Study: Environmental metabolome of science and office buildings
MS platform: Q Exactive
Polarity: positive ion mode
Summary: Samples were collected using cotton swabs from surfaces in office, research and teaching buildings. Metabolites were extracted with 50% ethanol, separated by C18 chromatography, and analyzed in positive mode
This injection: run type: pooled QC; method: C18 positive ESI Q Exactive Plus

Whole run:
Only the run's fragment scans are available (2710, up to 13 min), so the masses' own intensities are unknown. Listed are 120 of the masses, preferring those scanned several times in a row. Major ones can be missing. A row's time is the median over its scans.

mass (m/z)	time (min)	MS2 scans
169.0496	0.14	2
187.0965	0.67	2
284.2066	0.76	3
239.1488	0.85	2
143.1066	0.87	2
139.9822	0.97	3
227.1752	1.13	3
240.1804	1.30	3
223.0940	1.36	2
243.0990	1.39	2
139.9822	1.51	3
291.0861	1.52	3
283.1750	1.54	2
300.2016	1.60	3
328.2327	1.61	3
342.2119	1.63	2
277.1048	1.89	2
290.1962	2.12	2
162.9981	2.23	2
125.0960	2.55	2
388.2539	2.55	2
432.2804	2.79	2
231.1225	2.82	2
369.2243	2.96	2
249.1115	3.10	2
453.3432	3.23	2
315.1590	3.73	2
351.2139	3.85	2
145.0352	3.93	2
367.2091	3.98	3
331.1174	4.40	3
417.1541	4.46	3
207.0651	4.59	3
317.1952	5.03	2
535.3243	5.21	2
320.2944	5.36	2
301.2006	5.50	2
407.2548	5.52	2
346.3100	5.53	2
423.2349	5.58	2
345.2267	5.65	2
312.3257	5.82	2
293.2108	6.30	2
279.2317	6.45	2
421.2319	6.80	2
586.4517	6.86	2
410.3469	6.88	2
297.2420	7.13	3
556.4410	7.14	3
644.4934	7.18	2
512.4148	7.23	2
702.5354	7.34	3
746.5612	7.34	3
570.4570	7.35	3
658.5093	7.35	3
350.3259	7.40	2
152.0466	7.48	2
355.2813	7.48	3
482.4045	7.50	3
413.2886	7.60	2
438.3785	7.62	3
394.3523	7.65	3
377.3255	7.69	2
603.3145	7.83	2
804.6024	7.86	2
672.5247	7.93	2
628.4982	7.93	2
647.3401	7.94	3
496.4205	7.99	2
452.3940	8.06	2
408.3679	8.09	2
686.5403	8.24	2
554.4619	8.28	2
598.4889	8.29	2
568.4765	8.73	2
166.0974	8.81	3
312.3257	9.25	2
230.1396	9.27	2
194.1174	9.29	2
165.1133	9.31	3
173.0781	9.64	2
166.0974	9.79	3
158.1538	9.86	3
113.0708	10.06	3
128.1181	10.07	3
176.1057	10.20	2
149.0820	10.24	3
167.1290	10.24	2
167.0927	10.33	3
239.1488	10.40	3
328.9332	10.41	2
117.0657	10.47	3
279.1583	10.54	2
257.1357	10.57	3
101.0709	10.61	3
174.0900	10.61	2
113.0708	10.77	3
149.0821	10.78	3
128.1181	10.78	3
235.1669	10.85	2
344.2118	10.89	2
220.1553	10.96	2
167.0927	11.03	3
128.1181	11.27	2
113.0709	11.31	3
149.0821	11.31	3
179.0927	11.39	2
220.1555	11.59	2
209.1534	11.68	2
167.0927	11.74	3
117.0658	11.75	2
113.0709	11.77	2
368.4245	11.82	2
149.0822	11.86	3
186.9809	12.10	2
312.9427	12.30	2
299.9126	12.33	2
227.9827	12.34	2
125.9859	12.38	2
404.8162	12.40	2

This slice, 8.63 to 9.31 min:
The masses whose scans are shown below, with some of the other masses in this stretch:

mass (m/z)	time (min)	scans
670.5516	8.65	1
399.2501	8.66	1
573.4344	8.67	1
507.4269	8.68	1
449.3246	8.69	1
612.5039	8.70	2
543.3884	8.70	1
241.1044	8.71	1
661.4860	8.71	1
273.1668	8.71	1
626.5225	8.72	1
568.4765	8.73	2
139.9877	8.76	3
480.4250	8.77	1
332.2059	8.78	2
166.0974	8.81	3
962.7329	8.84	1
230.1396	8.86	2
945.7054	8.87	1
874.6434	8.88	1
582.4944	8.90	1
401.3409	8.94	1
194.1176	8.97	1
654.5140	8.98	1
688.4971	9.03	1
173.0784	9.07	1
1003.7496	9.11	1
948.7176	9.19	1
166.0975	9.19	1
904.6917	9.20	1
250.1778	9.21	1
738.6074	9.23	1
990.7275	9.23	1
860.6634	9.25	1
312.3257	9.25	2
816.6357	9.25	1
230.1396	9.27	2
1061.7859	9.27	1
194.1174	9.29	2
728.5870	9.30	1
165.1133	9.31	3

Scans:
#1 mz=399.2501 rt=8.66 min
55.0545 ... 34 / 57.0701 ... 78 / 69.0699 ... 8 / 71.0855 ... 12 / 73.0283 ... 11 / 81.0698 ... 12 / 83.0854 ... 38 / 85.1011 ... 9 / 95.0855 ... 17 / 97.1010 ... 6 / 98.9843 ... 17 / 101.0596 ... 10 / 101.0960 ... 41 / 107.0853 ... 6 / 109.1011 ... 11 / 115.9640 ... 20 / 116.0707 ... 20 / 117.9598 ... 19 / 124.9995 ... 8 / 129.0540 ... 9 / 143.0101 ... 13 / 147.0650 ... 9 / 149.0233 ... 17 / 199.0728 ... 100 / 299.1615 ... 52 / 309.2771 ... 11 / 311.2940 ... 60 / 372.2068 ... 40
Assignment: Tentatively Tri(butoxyethyl)phosphate, CCCCOCCOP(=O)(OCCOCCCC)OCCOCCCC or a related isomer (C18H39O7P, [M+H]+). Confidence 0.53.
Possible structures for C18H39O7P [M+H]+ (probability):
Tri(butoxyethyl)phosphate, CCCCOCCOP(=O)(OCCOCCCC)OCCOCCCC (42%)
something else (58%)
Peak assignments:
55.0545 C4H7+
57.0701 C4H9+
69.0699 C5H9+
71.0855 C5H11+
73.0283 C3H5O2+
81.0698 C6H9+
83.0854 C6H11+
85.1011 C6H13+
95.0855 C7H11+
97.1010 C7H13+
98.9843 H4O4P+
101.0596 C5H9O2+
101.0960 C6H13O+
107.0853 C8H11+
109.1011 C8H13+
124.9995 C2H6O4P+
129.0540 C6H9O3+
143.0101 C2H8O5P+
147.0650 C6H11O4+
199.0728 C6H16O5P+
299.1615 C12H28O6P+

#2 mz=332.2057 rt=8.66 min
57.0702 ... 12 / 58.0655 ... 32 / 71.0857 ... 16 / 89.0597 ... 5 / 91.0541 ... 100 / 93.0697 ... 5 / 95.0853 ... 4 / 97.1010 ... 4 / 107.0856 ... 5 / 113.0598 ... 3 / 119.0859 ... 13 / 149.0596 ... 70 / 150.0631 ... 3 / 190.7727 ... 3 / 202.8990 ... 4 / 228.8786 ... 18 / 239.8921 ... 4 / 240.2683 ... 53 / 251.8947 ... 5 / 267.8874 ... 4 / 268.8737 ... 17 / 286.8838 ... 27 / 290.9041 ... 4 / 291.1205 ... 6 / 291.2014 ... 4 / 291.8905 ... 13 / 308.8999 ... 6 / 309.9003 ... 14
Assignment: By mass alone: 119.0859 C9H11+, 91.0541 C7H7+, 71.0857 C5H11+, 58.0655 C3H8N+, 57.0702 C4H9+. No confident formula. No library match.

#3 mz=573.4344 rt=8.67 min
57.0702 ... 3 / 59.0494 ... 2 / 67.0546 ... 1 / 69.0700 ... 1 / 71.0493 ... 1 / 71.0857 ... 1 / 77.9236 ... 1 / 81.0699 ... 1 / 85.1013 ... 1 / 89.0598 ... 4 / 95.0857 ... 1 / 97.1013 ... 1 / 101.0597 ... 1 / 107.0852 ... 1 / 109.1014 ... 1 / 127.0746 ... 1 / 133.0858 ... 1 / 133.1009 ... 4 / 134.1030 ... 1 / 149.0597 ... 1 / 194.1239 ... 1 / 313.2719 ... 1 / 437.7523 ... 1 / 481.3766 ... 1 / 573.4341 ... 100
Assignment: Best ion formula, uncertain: C30H62NaO8+. This ion alone may not settle the call. Confidence 0.50.
Peak assignments:
57.0702 C4H9+
59.0494 C3H7O+
67.0546 C5H7+
69.0700 C5H9+
71.0493 C4H7O+
71.0857 C5H11+
81.0699 C6H9+
85.1013 C6H13+
95.0857 C7H11+
97.1013 C7H13+
101.0597 C5H9O2+
107.0852 C8H11+
109.1014 C8H13+
127.0746 C7H11O2+
133.1009 C10H13+
149.0597 C9H9O2+
573.4341 C30H62NaO8+ precursor

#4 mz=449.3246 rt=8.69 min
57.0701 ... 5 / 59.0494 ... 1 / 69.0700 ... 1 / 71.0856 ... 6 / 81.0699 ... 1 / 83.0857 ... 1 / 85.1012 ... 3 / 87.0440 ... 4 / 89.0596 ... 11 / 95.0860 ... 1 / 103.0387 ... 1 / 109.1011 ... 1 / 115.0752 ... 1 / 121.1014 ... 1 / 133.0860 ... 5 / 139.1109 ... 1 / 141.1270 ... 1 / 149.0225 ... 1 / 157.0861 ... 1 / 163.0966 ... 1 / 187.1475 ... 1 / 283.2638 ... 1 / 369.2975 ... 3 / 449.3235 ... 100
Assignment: Likely formula C25H46O5 ([M+Na]+, ion C25H46NaO5+). Confidence 0.75.
Peak assignments:
57.0701 C4H9+
59.0494 C3H7O+
69.0700 C5H9+
71.0856 C5H11+
81.0699 C6H9+
83.0857 C6H11+
85.1012 C6H13+
87.0440 C4H7O2+
95.0860 C7H11+
103.0387 C4H7O3+
109.1011 C8H13+
115.0752 C6H11O2+
121.1014 C9H13+
139.1109 C9H15O+
141.1270 C9H17O+
157.0861 C8H13O3+
163.0966 C7H15O4+
187.1475 C14H19+
283.2638 C18H35O2+
369.2975 C20H42NaO4+ (loss of C5H4O)
449.3235 C25H46NaO5+ precursor

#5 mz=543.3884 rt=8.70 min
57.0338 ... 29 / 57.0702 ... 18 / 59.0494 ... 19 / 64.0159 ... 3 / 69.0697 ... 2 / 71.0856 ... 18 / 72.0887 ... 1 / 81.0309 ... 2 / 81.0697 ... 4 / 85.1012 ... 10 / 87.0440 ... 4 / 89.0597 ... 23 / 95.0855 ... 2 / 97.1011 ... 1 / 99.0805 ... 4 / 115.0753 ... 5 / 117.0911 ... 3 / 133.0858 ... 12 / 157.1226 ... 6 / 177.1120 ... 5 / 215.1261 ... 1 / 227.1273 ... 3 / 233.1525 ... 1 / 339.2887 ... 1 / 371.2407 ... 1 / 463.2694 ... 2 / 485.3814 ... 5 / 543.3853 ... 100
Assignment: Likely formula C28H56O8 ([M+Na]+, ion C28H56NaO8+). This scan alone may not settle the call. Confidence 0.83.
Peak assignments:
57.0338 C3H5O+
57.0702 C4H9+
59.0494 C3H7O+
69.0697 C5H9+
71.0856 C5H11+
81.0309 C3H6NaO+
81.0697 C6H9+
85.1012 C6H13+
87.0440 C4H7O2+
95.0855 C7H11+
97.1011 C7H13+
99.0805 C6H11O+
115.0753 C6H11O2+
117.0911 C6H13O2+
157.1226 C9H17O2+
215.1261 C9H20NaO4+
227.1273 C12H19O4+
233.1525 C15H21O2+
339.2887 C21H39O3+
371.2407 C18H36NaO6+
485.3814 C26H54NaO6+ (loss of C2H2O2)
543.3853 C28H56NaO8+ precursor

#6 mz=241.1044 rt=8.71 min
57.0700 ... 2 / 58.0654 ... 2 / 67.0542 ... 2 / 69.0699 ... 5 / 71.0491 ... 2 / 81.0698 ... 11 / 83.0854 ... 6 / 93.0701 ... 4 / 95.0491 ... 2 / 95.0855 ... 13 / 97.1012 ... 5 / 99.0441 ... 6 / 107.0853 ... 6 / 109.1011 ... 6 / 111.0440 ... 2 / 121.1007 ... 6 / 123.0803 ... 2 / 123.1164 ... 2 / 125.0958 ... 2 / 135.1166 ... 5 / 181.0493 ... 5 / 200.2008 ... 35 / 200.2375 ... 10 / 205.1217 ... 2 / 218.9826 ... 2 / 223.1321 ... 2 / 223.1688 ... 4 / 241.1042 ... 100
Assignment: Best ion formula, uncertain: C10H18NaO5+. Confidence 0.73.
Peak assignments:
57.0700 C4H9+
67.0542 C5H7+
69.0699 C5H9+
71.0491 C4H7O+
81.0698 C6H9+
83.0854 C6H11+
93.0701 C7H9+
95.0491 C6H7O+
95.0855 C7H11+
97.1012 C7H13+
99.0441 C5H7O2+
107.0853 C8H11+
109.1011 C8H13+
111.0440 C6H7O2+
121.1007 C9H13+
123.0803 C8H11O+
123.1164 C9H15+
125.0958 C8H13O+
241.1042 C10H18NaO5+ precursor

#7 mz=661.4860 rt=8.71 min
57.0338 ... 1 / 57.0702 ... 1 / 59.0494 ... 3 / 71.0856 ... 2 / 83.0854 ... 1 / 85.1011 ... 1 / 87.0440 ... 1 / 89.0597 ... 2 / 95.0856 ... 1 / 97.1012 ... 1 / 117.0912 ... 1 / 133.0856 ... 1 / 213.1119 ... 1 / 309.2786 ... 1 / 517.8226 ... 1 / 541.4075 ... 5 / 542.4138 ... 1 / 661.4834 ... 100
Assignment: Best ion formula, uncertain: C34H70NaO10+. Confidence 0.54.
Peak assignments:
57.0338 C3H5O+
57.0702 C4H9+
59.0494 C3H7O+
71.0856 C5H11+
83.0854 C6H11+
85.1011 C6H13+
87.0440 C4H7O2+
95.0856 C7H11+
97.1012 C7H13+
117.0912 C6H13O2+
213.1119 C11H17O4+
309.2786 C20H37O2+
541.4075 C29H58NaO7+
661.4834 C34H70NaO10+ precursor

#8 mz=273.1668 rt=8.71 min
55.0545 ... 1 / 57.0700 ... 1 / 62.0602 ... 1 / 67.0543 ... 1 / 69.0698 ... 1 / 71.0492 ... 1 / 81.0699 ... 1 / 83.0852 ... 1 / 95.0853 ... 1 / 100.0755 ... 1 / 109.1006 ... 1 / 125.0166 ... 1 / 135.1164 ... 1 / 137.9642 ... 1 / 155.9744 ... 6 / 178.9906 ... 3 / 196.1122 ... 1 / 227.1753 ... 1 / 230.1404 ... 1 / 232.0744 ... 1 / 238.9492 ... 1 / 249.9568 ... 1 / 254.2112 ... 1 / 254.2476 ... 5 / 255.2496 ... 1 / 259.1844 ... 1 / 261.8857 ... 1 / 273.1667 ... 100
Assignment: By mass alone: 135.1164 C10H15+, 109.1006 C8H13+, 100.0755 C5H10NO+, 95.0853 C7H11+, 83.0852 C6H11+, 81.0699 C6H9+, 71.0492 C4H7O+, 69.0698 C5H9+, 67.0543 C5H7+, 62.0602 C2H8NO+, 57.0700 C4H9+, 55.0545 C4H7+. No confident formula. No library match.

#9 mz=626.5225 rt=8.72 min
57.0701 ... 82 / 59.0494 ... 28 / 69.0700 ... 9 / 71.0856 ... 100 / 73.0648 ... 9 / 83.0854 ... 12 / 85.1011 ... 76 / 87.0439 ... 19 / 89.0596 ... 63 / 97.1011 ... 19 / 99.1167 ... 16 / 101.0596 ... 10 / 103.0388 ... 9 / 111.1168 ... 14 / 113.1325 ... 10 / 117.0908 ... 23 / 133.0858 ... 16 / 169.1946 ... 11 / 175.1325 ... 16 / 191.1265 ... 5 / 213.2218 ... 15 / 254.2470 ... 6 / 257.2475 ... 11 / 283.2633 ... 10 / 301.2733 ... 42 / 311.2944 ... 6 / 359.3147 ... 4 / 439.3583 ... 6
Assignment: Tentatively CCCCCCCCCCCCCCOCC(C)OCC(C)OCC(C)OCCOCCOCCOCCOCCO or a related isomer (C33H68O9, [M+NH4]+). Confidence 0.51.
Peak assignments:
57.0701 C4H9+
59.0494 C3H7O+
69.0700 C5H9+
71.0856 C5H11+
73.0648 C4H9O+
83.0854 C6H11+
85.1011 C6H13+
87.0439 C4H7O2+
97.1011 C7H13+
99.1167 C7H15+
101.0596 C5H9O2+
103.0388 C4H7O3+
111.1168 C8H15+
113.1325 C8H17+
117.0908 C6H13O2+
169.1946 C12H25+
175.1325 C9H19O3+
213.2218 C14H29O+
254.2470 C16H32NO+
257.2475 C16H33O2+
283.2633 C18H35O2+
301.2733 C18H37O3+
311.2944 C20H39O2+

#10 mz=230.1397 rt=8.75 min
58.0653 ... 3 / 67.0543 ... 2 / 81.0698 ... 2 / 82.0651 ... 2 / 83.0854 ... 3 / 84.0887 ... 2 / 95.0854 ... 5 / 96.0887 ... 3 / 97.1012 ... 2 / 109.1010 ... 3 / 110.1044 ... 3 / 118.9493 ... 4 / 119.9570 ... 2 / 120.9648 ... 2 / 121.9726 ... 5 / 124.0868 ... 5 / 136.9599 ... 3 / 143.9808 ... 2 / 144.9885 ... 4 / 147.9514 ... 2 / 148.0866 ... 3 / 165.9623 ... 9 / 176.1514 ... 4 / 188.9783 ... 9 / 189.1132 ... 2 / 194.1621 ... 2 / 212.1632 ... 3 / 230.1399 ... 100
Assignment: Best ion formula, uncertain: C12H16N5+. The call may need more than this one scan.

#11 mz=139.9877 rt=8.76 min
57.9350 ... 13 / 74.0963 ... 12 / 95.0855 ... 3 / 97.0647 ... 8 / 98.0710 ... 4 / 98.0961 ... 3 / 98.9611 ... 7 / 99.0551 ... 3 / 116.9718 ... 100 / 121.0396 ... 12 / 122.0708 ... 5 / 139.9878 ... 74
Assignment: Probably not a sample metabolite as such: nickel adduct ion, NiC4H6N2+. Confidence 0.60.

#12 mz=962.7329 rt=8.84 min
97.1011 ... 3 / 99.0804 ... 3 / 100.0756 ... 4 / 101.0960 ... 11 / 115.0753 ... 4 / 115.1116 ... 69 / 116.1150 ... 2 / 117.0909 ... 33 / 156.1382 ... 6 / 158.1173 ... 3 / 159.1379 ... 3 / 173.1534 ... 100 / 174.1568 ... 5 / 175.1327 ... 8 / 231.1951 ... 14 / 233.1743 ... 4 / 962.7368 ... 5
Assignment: Best ion formula, uncertain: C49H104NO16+. Confidence 0.50.
Possible structures for C49H100O16 [M+NH4]+ (probability):
CCCCOCC(C)OCC(C)OCC(C)OCC(C)OCC(C)OCC(C)OCC(C)OCC(C)OCC(C)OCC(C)OCC(C)OCC(C)OCC(C)OCC(C)OCC(C)O (in silico) (13%)
something else (87%)
Peak assignments:
101.0960 C6H13O+
115.0753 C6H11O2+
115.1116 C7H15O+
117.0909 C6H13O2+
156.1382 C9H18NO+
173.1534 C10H21O2+
175.1327 C9H19O3+
231.1951 C13H27O3+
962.7368 C49H104NO16+ precursor

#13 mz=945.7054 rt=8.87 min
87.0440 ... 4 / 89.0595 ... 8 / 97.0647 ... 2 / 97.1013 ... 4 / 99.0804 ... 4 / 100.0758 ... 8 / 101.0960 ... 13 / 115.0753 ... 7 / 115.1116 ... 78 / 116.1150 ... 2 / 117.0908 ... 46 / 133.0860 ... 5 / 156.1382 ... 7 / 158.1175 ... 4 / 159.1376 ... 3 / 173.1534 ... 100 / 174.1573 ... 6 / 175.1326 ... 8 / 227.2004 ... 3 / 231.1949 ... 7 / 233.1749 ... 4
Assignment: By mass alone: 173.1534 C10H21O2+, 156.1382 C9H18NO+, 133.0860 C6H13O3+, 117.0908 C6H13O2+, 115.1116 C7H15O+, 115.0753 C6H11O2+, 101.0960 C6H13O+, 100.0758 C5H10NO+, 89.0595 C4H9O2+. No confident formula. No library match.

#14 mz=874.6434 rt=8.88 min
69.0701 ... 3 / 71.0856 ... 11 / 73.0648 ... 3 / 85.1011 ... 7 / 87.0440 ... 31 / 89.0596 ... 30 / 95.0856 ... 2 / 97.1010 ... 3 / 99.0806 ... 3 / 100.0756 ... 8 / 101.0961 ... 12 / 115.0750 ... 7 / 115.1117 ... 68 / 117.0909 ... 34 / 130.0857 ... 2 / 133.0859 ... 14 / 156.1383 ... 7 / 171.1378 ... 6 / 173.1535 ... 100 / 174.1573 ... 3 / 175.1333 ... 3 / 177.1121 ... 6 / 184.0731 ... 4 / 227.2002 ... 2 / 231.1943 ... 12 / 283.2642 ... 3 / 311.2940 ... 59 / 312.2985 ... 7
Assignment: Best ion formula, uncertain: C44H92NO15+. Confidence 0.67.
Possible structures for C44H88O15 [M+NH4]+ (probability):
CCCCCCCCCCCCCCCCCC(=O)OCCOCCOCCOCCOCCOCCOCCOCCOCCOCCOCCOCCOCCO (in silico) (20%)
something else (80%)
Peak assignments:
71.0856 C5H11+
85.1011 C6H13+
87.0440 C4H7O2+
89.0596 C4H9O2+
101.0961 C6H13O+
115.0750 C6H11O2+
115.1117 C7H15O+
117.0909 C6H13O2+
133.0859 C6H13O3+
156.1383 C9H18NO+
171.1378 C10H19O2+
173.1535 C10H21O2+
177.1121 C8H17O4+
311.2940 C20H39O2+

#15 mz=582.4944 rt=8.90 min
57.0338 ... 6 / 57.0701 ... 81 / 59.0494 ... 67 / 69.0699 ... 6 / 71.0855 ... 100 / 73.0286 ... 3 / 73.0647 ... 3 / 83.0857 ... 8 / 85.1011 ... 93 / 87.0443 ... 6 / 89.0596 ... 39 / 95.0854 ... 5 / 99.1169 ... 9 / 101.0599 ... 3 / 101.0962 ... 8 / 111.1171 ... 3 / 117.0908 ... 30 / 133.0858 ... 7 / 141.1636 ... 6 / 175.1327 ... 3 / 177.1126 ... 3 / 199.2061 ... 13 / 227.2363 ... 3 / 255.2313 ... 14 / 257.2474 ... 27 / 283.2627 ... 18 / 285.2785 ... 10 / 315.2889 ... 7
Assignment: Likely formula C31H64O8 ([M+NH4]+, ion C31H68NO8+). Confidence 0.95.
Possible structures for C31H64O8 [M+NH4]+ (probability):
CCCCCCCCCCOCC(C)OCC(C)OCC(C)OCC(C)OCC(C)OCC(C)OCC(C)O (in silico) (11%)
CCCCCCCCCCCCOCC(C)OCC(C)OCC(C)OCC(C)OCC(C)OCCOCCO (6%)
CCCCCCCCCCCCCOCC(C)OCC(C)OCC(C)OCC(C)OCCOCCOCCO (5%)
something else (78%)
Peak assignments:
57.0338 C3H5O+
57.0701 C4H9+
59.0494 C3H7O+
69.0699 C5H9+
71.0855 C5H11+
83.0857 C6H11+
85.1011 C6H13+
87.0443 C4H7O2+
95.0854 C7H11+
99.1169 C7H15+
101.0962 C6H13O+
117.0908 C6H13O2+
141.1636 C10H21+
199.2061 C13H27O+
255.2313 C16H31O2+
257.2474 C16H33O2+
283.2627 C18H35O2+
285.2785 C18H37O2+
315.2889 C19H39O3+

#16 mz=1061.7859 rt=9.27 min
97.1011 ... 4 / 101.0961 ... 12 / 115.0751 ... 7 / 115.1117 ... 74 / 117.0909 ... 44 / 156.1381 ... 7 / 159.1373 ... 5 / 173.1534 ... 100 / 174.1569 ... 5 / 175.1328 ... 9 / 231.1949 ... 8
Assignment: By mass alone: 173.1534 C10H21O2+, 159.1373 C9H19O2+, 156.1381 C9H18NO+, 117.0909 C6H13O2+, 115.1117 C7H15O+, 115.0751 C6H11O2+, 101.0961 C6H13O+. No confident formula. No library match.

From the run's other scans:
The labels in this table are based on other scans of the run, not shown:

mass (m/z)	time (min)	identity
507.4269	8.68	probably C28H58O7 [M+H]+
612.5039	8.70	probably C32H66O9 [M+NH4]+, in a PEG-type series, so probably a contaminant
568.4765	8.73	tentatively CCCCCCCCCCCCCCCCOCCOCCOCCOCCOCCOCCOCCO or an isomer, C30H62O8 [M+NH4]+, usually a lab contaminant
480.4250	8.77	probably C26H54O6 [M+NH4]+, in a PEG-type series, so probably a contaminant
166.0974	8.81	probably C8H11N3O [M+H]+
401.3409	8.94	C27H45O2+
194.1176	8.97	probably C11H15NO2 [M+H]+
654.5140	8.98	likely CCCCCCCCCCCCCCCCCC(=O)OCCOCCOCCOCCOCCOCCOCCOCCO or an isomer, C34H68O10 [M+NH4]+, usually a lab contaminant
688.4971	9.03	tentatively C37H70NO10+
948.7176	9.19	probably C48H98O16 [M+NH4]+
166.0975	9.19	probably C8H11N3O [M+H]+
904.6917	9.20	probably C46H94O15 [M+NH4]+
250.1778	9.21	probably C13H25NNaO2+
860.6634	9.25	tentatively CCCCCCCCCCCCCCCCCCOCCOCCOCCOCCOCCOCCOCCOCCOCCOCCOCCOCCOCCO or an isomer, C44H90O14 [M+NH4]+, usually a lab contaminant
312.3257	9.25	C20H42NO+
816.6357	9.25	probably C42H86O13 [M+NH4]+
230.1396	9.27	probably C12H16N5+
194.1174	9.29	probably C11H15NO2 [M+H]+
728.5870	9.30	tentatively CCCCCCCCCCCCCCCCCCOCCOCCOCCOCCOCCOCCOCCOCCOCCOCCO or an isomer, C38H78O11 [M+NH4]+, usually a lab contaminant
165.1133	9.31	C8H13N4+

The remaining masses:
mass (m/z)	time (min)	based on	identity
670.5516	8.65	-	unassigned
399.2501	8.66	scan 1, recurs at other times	tentatively Tri(butoxyethyl)phosphate or an isomer, C18H39O7P [M+H]+, usually a lab contaminant (perhaps background, or a peak's tail)
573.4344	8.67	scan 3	tentatively C30H62NaO8+
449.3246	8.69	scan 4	probably C25H46O5 [M+Na]+
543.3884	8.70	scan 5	probably C28H56O8 [M+Na]+
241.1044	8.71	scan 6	tentatively C10H18NaO5+
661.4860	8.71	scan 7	tentatively C34H70NaO10+
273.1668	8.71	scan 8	unassigned
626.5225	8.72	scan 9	tentatively CCCCCCCCCCCCCCOCC(C)OCC(C)OCC(C)OCCOCCOCCOCCOCCO or an isomer, C33H68O9 [M+NH4]+, usually a lab contaminant
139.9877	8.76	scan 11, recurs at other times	probably a nickel adduct ion (perhaps background, or a peak's tail)
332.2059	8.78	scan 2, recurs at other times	unassigned (perhaps background, or a peak's tail)
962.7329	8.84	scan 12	tentatively C49H104NO16+
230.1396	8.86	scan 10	tentatively C12H16N5+
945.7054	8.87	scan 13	unassigned
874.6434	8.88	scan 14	tentatively C44H92NO15+
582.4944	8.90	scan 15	probably C31H64O8 [M+NH4]+
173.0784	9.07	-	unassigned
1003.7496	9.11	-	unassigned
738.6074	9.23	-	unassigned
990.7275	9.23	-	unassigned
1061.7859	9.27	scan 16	unassigned